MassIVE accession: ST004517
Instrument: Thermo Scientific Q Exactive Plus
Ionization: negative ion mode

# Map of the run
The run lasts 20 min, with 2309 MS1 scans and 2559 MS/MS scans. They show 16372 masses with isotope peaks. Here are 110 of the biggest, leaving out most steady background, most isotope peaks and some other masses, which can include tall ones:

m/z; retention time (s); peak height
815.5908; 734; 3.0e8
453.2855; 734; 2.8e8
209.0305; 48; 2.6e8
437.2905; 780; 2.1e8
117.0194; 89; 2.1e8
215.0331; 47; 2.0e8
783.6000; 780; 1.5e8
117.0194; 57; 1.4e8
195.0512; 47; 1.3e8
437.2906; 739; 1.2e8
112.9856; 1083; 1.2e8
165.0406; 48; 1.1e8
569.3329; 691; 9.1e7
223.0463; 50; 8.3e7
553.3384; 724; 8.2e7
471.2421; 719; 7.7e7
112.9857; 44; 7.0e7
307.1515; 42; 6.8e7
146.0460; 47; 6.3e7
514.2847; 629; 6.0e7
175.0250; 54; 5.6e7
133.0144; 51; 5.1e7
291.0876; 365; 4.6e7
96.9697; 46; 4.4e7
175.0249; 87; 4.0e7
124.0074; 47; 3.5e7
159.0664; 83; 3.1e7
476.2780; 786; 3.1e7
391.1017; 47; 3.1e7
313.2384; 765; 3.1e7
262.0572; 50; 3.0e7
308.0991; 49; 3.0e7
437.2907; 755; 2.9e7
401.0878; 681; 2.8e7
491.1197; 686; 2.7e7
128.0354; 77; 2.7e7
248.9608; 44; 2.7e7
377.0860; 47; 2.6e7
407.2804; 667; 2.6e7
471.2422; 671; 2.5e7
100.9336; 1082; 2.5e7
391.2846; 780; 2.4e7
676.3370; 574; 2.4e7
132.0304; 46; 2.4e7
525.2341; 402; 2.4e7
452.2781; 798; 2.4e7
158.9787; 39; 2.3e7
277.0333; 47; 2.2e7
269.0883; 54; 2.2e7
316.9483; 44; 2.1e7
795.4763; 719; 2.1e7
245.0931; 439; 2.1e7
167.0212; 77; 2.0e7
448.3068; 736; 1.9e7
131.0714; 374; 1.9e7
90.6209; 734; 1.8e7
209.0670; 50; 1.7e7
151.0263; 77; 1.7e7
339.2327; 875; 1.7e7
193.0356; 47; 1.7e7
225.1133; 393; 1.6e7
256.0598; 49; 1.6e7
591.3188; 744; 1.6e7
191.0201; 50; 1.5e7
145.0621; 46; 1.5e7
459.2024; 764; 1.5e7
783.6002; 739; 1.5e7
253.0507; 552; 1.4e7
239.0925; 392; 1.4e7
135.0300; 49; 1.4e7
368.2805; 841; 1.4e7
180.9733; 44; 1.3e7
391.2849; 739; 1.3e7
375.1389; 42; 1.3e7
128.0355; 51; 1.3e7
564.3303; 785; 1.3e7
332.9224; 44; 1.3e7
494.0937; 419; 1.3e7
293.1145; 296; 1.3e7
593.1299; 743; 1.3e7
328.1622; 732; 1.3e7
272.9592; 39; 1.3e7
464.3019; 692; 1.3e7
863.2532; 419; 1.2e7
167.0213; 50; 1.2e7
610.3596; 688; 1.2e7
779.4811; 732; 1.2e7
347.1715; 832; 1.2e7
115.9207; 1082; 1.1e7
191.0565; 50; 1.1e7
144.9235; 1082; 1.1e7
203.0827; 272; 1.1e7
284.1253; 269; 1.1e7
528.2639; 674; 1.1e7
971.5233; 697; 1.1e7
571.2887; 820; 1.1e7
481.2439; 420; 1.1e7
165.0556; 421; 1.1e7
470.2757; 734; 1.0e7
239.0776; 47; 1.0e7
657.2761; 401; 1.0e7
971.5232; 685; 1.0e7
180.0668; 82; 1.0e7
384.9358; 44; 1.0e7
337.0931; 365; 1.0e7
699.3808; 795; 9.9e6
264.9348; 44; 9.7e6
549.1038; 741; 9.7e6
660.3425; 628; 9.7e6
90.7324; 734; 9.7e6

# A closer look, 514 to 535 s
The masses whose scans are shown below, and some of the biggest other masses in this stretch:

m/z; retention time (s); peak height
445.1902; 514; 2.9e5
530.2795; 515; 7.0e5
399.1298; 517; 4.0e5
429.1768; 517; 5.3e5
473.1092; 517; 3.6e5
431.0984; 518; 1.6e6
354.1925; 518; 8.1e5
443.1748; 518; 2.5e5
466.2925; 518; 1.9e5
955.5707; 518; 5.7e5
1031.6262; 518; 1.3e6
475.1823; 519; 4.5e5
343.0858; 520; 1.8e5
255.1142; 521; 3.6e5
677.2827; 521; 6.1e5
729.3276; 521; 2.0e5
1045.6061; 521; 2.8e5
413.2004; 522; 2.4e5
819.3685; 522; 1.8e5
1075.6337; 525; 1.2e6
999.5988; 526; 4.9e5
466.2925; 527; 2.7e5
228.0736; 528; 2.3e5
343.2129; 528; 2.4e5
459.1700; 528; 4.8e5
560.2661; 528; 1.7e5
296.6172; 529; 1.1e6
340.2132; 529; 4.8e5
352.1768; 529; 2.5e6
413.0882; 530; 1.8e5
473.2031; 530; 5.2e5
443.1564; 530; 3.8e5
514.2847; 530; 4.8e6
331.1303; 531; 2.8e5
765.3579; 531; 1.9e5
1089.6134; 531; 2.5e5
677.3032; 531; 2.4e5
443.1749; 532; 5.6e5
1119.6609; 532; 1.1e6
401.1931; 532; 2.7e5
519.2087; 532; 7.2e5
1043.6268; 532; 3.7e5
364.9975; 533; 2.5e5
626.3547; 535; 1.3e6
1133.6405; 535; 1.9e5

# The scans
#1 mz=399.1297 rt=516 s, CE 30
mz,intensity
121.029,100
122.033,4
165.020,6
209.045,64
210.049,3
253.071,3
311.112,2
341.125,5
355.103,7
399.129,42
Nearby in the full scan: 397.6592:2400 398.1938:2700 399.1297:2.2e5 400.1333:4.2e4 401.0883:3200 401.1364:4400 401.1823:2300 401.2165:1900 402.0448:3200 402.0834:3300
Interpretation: Likely formula C18H24O10 ([M-H]-, ion C18H23O10-). Class: Benzene and substituted derivatives.
Chance of each structure for C18H24O10 [M-H]-:
- O=C(O)COCCOCCOCCOC(=O)c1ccc(C(=O)OCCO)cc1 (in silico): 17%
- not listed: 83%
Annotated peaks:
- 121.029 C7H5O2-
- 165.020 C8H5O4-
- 209.045 C10H9O5-
- 355.103 C16H19O9- (C2H4O lost)
- 399.129 C18H23O10- precursor

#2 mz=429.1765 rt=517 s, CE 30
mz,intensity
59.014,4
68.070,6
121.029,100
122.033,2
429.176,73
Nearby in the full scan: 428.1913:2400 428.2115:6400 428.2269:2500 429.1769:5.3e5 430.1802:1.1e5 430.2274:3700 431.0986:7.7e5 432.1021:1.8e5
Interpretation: Likely formula C20H30O10 ([M-H]-, ion C20H29O10-). Class: Benzene and substituted derivatives.
Chance of each structure for C20H30O10 [M-H]-:
- O=C(O)c1ccc(C(=O)OCCOCCOCCOCCOCCOCCO)cc1 (in silico): 15%
- O=C(O)c1cccc(C(=O)OCCOCCOCCOCCOCCOCCO)c1 (in silico): 3%
- not listed: 82%
Annotated peaks:
- 59.014 C2H3O2-
- 121.029 C7H5O2-
- 429.176 C20H29O10- precursor

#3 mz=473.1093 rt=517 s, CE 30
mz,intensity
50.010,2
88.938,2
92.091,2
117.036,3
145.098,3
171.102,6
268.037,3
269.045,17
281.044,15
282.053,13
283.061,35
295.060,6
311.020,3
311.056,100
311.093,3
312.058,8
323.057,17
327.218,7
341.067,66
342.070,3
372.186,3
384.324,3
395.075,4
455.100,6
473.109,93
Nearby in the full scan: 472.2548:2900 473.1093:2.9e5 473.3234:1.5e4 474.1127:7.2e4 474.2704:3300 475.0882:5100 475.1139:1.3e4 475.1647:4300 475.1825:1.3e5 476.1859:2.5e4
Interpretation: Likely Vitexin 2''-acetate, CC(=O)OC1C(c2c(O)cc(O)c3c(=O)cc(-c4ccc(O)cc4)oc23)OC(CO)C(O)C1O or a close isomer (C23H22O11, [M-H]-). Class: Flavonoids.
Annotated peaks:
- 269.045 C15H9O5-
- 281.044 C16H9O5-
- 282.053 C16H10O5-•
- 283.061 C16H11O5-
- 295.060 C17H11O5-
- 311.056 C17H11O6-
- 323.057 C18H11O6-
- 341.067 C18H13O7-
- 473.109 C23H21O11- precursor

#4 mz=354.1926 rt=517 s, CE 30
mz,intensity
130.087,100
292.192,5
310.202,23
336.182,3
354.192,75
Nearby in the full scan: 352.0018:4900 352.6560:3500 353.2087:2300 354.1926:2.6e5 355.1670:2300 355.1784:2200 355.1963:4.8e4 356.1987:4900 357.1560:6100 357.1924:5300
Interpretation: Likely formula C18H29NO6 ([M-H]-, ion C18H28NO6-). Class: Carboxylic acids and derivatives.
Annotated peaks:
- 130.087 C6H12NO2-
- 292.192 C17H26NO3- (CH2O3 lost)
- 310.202 C17H28NO4- (CO2 lost)
- 354.192 C18H28NO6- precursor

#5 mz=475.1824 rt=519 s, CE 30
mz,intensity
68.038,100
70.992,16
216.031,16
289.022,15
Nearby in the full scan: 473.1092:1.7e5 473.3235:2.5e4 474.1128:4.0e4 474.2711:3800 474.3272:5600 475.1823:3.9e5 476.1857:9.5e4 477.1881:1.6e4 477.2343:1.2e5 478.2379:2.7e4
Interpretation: Composition C21H31O12-; not identified further. Another ion of the same compound would help confirm this. Some main peaks are unassigned, so the spectrum may be mixed.

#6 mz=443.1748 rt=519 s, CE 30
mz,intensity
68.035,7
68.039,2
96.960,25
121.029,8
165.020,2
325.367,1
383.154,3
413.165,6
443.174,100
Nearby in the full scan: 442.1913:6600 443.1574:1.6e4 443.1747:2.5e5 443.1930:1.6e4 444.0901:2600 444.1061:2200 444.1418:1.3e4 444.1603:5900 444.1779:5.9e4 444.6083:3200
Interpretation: Composition C21H31O8S-; not identified further. Class: Steroids and steroid derivatives.
Annotated peaks:
- 96.960 HO4S-
- 121.029 C7H5O2-
- 165.020 C8H5O4-
- 383.154 C19H27O6S- (C2H4O2 lost)
- 413.165 C20H29O7S- (CH2O lost)
- 443.174 C21H31O8S- precursor

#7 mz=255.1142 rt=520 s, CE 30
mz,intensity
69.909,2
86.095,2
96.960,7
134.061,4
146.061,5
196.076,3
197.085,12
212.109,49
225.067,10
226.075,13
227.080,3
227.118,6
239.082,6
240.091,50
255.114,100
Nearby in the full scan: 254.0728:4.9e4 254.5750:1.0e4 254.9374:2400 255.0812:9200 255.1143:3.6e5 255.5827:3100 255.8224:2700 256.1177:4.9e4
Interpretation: Likely formula C15H16N2O2 ([M-H]-, ion C15H15N2O2-).
Annotated peaks:
- 134.061 C8H8NO-
- 146.061 C9H8NO-
- 196.076 C13H10NO- (C2H5NO lost)
- 197.085 C13H11NO-•
- 212.109 C14H14NO- (HNCO lost)
- 225.067 C13H9N2O2- (C2H6 lost)
- 226.075 C13H10N2O2-•
- 227.118 C14H15N2O- (CO lost)
- 239.082 C14H11N2O2- (CH4 lost)
- 240.091 C14H12N2O2-•
- 255.114 C15H15N2O2- precursor

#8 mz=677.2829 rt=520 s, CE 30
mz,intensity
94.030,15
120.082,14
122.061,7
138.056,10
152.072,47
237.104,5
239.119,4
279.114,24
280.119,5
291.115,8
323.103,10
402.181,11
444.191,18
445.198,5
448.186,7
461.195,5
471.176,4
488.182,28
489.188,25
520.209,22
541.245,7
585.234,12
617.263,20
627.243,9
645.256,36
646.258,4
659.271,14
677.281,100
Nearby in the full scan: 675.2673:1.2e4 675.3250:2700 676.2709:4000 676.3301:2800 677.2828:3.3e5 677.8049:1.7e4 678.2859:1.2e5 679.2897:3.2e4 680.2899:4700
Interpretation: Composition C35H41N4O10-; not identified further. Class: Tetrapyrroles and derivatives.
Annotated peaks:
- 94.030 C5H4NO-
- 120.082 C8H10N-
- 122.061 C7H8NO-
- 138.056 C7H8NO2-
- 152.072 C8H10NO2-
- 237.104 C15H13N2O-
- 239.119 C15H15N2O-
- 279.114 C17H15N2O2-
- 291.115 C6H19N4O9-
- 323.103 C18H15N2O4-
- 402.181 C24H24N3O3-
- 444.191 C26H26N3O4-
- 445.198 C23H29N2O7-
- 448.186 C25H26N3O5-
- 471.176 C24H27N2O8-
- 488.182 C27H26N3O6-
- 489.188 C24H29N2O9-
- 520.209 C28H30N3O7-
- 585.234 C32H33N4O7- (C3H8O3 lost)
- 645.256 C34H37N4O9- (CH4O lost)
- 659.271 C35H39N4O9- (H2O lost)
- 677.281 C35H41N4O10- precursor

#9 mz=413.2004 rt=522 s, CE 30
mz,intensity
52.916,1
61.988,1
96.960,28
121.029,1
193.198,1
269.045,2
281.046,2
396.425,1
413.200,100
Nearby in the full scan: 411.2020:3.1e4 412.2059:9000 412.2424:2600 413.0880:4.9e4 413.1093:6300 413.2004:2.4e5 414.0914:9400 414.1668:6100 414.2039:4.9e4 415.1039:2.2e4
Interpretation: Candidate ion formulas, none certain: C21H33O6S-, score 0.66. The first would be C21H34O6S as [M-H]-. Under C21H33O6S-: assigned product ions: 121.029 C7H5O2-, 96.960 HO4S-.

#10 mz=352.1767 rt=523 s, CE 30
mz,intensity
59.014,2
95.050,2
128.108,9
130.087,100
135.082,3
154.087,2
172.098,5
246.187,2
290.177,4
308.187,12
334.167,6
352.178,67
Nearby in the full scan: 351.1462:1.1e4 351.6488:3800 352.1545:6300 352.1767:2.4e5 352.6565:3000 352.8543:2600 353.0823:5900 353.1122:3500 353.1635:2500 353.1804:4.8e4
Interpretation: Tentatively CCC(C)C(NC(=O)CC1CCC(=O)C1CC=CCC(=O)O)C(=O)O or a related isomer (C18H27NO6, [M-H]-). Class: Carboxylic acids and derivatives.
Chance of each structure for C18H27NO6 [M-H]-:
- CCC(C)C(NC(=O)CC1CCC(=O)C1CC=CCC(=O)O)C(=O)O: 37%
- not listed: 63%
Annotated peaks:
- 128.108 C7H14NO-
- 130.087 C6H12NO2-
- 172.098 C8H14NO3-
- 290.177 C17H24NO3- (CH2O3 lost)
- 308.187 C17H26NO4- (CO2 lost)
- 352.178 C18H26NO6- precursor

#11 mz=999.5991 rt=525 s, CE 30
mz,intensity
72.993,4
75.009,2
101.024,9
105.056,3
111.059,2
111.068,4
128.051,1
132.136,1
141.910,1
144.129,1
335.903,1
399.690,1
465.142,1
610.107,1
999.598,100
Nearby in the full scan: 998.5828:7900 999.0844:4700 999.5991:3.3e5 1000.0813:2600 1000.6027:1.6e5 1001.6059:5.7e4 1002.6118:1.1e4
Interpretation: No annotation.

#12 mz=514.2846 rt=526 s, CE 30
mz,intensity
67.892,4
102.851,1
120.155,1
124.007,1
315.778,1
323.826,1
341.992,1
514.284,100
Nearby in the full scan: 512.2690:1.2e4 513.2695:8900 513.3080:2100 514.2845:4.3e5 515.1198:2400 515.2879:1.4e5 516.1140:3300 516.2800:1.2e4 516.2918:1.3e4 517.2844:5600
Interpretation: Tentative composition C26H44NO7S-. A better scan would help confirm this.

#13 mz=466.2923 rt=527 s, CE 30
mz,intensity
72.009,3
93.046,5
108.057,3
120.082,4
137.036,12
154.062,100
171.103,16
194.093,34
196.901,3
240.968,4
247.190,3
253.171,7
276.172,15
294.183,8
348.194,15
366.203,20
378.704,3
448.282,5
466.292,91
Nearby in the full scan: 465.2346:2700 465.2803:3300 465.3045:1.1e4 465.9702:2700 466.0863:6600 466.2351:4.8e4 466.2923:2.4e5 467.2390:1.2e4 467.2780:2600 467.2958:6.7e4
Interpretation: Tentative composition C24H40N3O6-.
Annotated peaks:
- 93.046 C5H5N2-
- 137.036 C6H5N2O2-
- 154.062 C6H8N3O2-
- 171.103 C9H15O3-
- 194.093 C9H12N3O2-
- 253.171 C17H21N2-
- 276.172 C15H22N3O2-
- 294.183 C15H24N3O3-
- 366.203 C18H28N3O5-
- 448.282 C24H38N3O5- (H2O lost)
- 466.292 C24H40N3O6- precursor

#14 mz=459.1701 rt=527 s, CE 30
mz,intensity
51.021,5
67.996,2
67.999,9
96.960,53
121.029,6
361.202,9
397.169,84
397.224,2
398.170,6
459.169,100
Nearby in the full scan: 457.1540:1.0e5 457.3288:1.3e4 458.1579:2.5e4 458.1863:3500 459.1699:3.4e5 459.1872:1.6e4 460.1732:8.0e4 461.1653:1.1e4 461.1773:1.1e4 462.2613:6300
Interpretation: Likely formula C21H32O9S ([M-H]-, ion C21H31O9S-).
Annotated peaks:
- 96.960 HO4S-
- 121.029 C7H5O2-
- 361.202 C21H29O5- (H2O4S lost)
- 397.169 C20H29O6S- (CH2O3 lost)
- 459.169 C21H31O9S- precursor

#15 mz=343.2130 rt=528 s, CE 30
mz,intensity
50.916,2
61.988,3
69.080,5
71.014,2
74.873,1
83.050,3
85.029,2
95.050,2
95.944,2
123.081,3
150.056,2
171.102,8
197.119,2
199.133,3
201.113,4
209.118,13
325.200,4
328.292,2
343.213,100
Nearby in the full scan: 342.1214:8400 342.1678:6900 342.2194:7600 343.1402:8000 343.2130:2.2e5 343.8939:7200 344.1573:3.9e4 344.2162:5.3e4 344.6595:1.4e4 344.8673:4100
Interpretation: Composition C18H31O6-; not identified further.
Annotated peaks:
- 71.014 C3H3O2-
- 83.050 C5H7O-
- 85.029 C4H5O2-
- 95.050 C6H7O-
- 123.081 C8H11O-
- 171.102 C9H15O3-
- 197.119 C11H17O3-
- 199.133 C11H19O3-
- 201.113 C10H17O4-
- 209.118 C12H17O3-
- 343.213 C18H31O6- precursor

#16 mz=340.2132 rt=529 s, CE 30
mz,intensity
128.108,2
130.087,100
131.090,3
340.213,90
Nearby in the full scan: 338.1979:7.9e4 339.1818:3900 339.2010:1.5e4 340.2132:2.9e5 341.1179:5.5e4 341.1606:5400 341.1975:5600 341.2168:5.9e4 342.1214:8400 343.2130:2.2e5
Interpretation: Likely formula C18H31NO5 ([M-H]-, ion C18H30NO5-). Class: Carboxylic acids and derivatives.
Annotated peaks:
- 130.087 C6H12NO2-
- 340.213 C18H30NO5- precursor

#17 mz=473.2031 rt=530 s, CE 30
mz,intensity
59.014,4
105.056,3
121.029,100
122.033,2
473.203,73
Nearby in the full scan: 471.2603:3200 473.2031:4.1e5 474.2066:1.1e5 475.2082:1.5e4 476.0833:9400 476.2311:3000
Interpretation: Tentative composition C22H33O11-.
Annotated peaks:
- 59.014 C2H3O2-
- 121.029 C7H5O2-
- 473.203 C22H33O11- precursor

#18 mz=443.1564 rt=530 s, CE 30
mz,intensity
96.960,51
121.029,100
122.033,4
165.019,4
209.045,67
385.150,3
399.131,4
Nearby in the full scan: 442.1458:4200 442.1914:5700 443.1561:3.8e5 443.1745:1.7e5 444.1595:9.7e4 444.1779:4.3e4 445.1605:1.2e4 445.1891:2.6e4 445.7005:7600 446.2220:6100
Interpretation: Likely formula C20H28O11 ([M-H]-, ion C20H27O11-). Class: Benzene and substituted derivatives.
Chance of each structure for C20H28O11 [M-H]-:
- O=C(O)COCCOCCOCCOCCOC(=O)c1ccc(C(=O)OCCO)cc1 (in silico): 15%
- not listed: 85%
Annotated peaks:
- 121.029 C7H5O2-
- 165.019 C8H5O4-
- 209.045 C10H9O5-

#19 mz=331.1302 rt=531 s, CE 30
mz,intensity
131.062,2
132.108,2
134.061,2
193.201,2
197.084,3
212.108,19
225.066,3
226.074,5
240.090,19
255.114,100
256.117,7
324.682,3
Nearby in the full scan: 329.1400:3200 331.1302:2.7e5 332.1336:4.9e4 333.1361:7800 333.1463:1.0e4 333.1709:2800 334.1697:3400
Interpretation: Tentative composition C17H19N2O5-.
Annotated peaks:
- 212.108 C14H14NO-
- 240.090 C14H12N2O2-•
- 255.114 C15H15N2O2- (C2H4O3 lost)

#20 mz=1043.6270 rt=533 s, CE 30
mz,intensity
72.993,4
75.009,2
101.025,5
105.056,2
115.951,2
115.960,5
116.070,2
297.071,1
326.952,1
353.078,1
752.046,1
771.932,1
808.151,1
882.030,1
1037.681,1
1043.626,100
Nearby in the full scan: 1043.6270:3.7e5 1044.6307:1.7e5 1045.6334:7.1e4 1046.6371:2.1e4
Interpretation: No confident match or formula.

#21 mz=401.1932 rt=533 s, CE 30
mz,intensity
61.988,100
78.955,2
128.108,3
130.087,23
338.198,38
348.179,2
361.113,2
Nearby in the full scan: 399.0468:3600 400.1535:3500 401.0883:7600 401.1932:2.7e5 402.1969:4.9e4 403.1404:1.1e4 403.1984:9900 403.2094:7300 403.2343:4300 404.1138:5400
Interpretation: Tentative composition C18H29N2O8-.
Annotated peaks:
- 130.087 C6H12NO2-

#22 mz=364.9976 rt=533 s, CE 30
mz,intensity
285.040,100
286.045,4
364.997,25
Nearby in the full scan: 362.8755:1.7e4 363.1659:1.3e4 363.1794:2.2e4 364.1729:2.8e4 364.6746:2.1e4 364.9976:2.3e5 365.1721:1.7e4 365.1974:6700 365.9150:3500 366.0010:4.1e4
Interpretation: Likely formula C15H10O9S ([M-H]-, ion C15H9O9S-).
Chance of each structure for C15H10O9S [M-H]-:
- Luteolin 7-sulfate, O=c1cc(-c2ccc(O)c(O)c2)oc2cc(OS(=O)(=O)O)cc(O)c12: 38%
- Kaempferol 7-O-sulfate, O=c1c(O)c(-c2ccc(O)cc2)oc2cc(OS(=O)(=O)O)cc(O)c12: 7%
- Luteolin 4'-sulfate, O=c1cc(-c2ccc(OS(=O)(=O)O)c(O)c2)oc2cc(O)cc(O)c12: 7%
- Kaempferol 3-O-sulfate, O=c1c(OS(=O)(=O)O)c(-c2ccc(O)cc2)oc2cc(O)cc(O)c12: 6%
- Luteolin 3'-sulfate, O=c1cc(-c2ccc(O)c(OS(=O)(=O)O)c2)oc2cc(O)cc(O)c12: 5%
- not listed: 37%
Annotated peaks:
- 285.040 C15H9O6- (SO3 lost)
- 364.997 C15H9O9S- precursor

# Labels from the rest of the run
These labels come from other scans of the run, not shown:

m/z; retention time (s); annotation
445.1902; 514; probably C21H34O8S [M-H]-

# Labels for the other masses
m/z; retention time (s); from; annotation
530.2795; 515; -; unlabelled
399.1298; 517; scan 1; probably C18H24O10 [M-H]-
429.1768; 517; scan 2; probably C20H30O10 [M-H]-
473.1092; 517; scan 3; likely Vitexin 2''-acetate or an isomer, C23H22O11 [M-H]-
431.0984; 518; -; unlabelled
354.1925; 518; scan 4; probably C18H29NO6 [M-H]-
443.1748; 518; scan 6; C21H31O8S-
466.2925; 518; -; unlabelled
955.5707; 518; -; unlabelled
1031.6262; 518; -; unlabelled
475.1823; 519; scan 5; probably C21H31O12- (the spectrum may be mixed)
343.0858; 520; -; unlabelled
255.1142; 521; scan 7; probably C15H16N2O2 [M-H]-
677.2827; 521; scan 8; C35H41N4O10-
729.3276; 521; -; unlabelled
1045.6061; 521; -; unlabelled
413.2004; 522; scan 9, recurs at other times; unlabelled (perhaps background, or a peak's tail)
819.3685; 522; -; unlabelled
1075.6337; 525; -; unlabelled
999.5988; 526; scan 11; unlabelled
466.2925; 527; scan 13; tentatively C24H40N3O6-
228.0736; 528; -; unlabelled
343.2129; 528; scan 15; C18H31O6-
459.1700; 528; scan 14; probably C21H32O9S [M-H]-
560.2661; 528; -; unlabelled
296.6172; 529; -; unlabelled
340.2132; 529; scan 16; probably C18H31NO5 [M-H]-
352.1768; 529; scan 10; tentatively CCC(C)C(NC(=O)CC1CCC(=O)C1CC=CCC(=O)O)C(=O)O or an isomer, C18H27NO6 [M-H]-
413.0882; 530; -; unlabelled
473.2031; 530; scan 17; tentatively C22H33O11-
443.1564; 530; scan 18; probably C20H28O11 [M-H]-
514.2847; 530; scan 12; tentatively C26H44NO7S-
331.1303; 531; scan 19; tentatively C17H19N2O5-
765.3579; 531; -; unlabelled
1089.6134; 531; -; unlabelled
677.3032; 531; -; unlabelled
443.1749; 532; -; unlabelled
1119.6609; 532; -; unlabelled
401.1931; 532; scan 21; tentatively C18H29N2O8-
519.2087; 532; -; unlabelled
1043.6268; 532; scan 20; unlabelled
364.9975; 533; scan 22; probably C15H10O9S [M-H]-
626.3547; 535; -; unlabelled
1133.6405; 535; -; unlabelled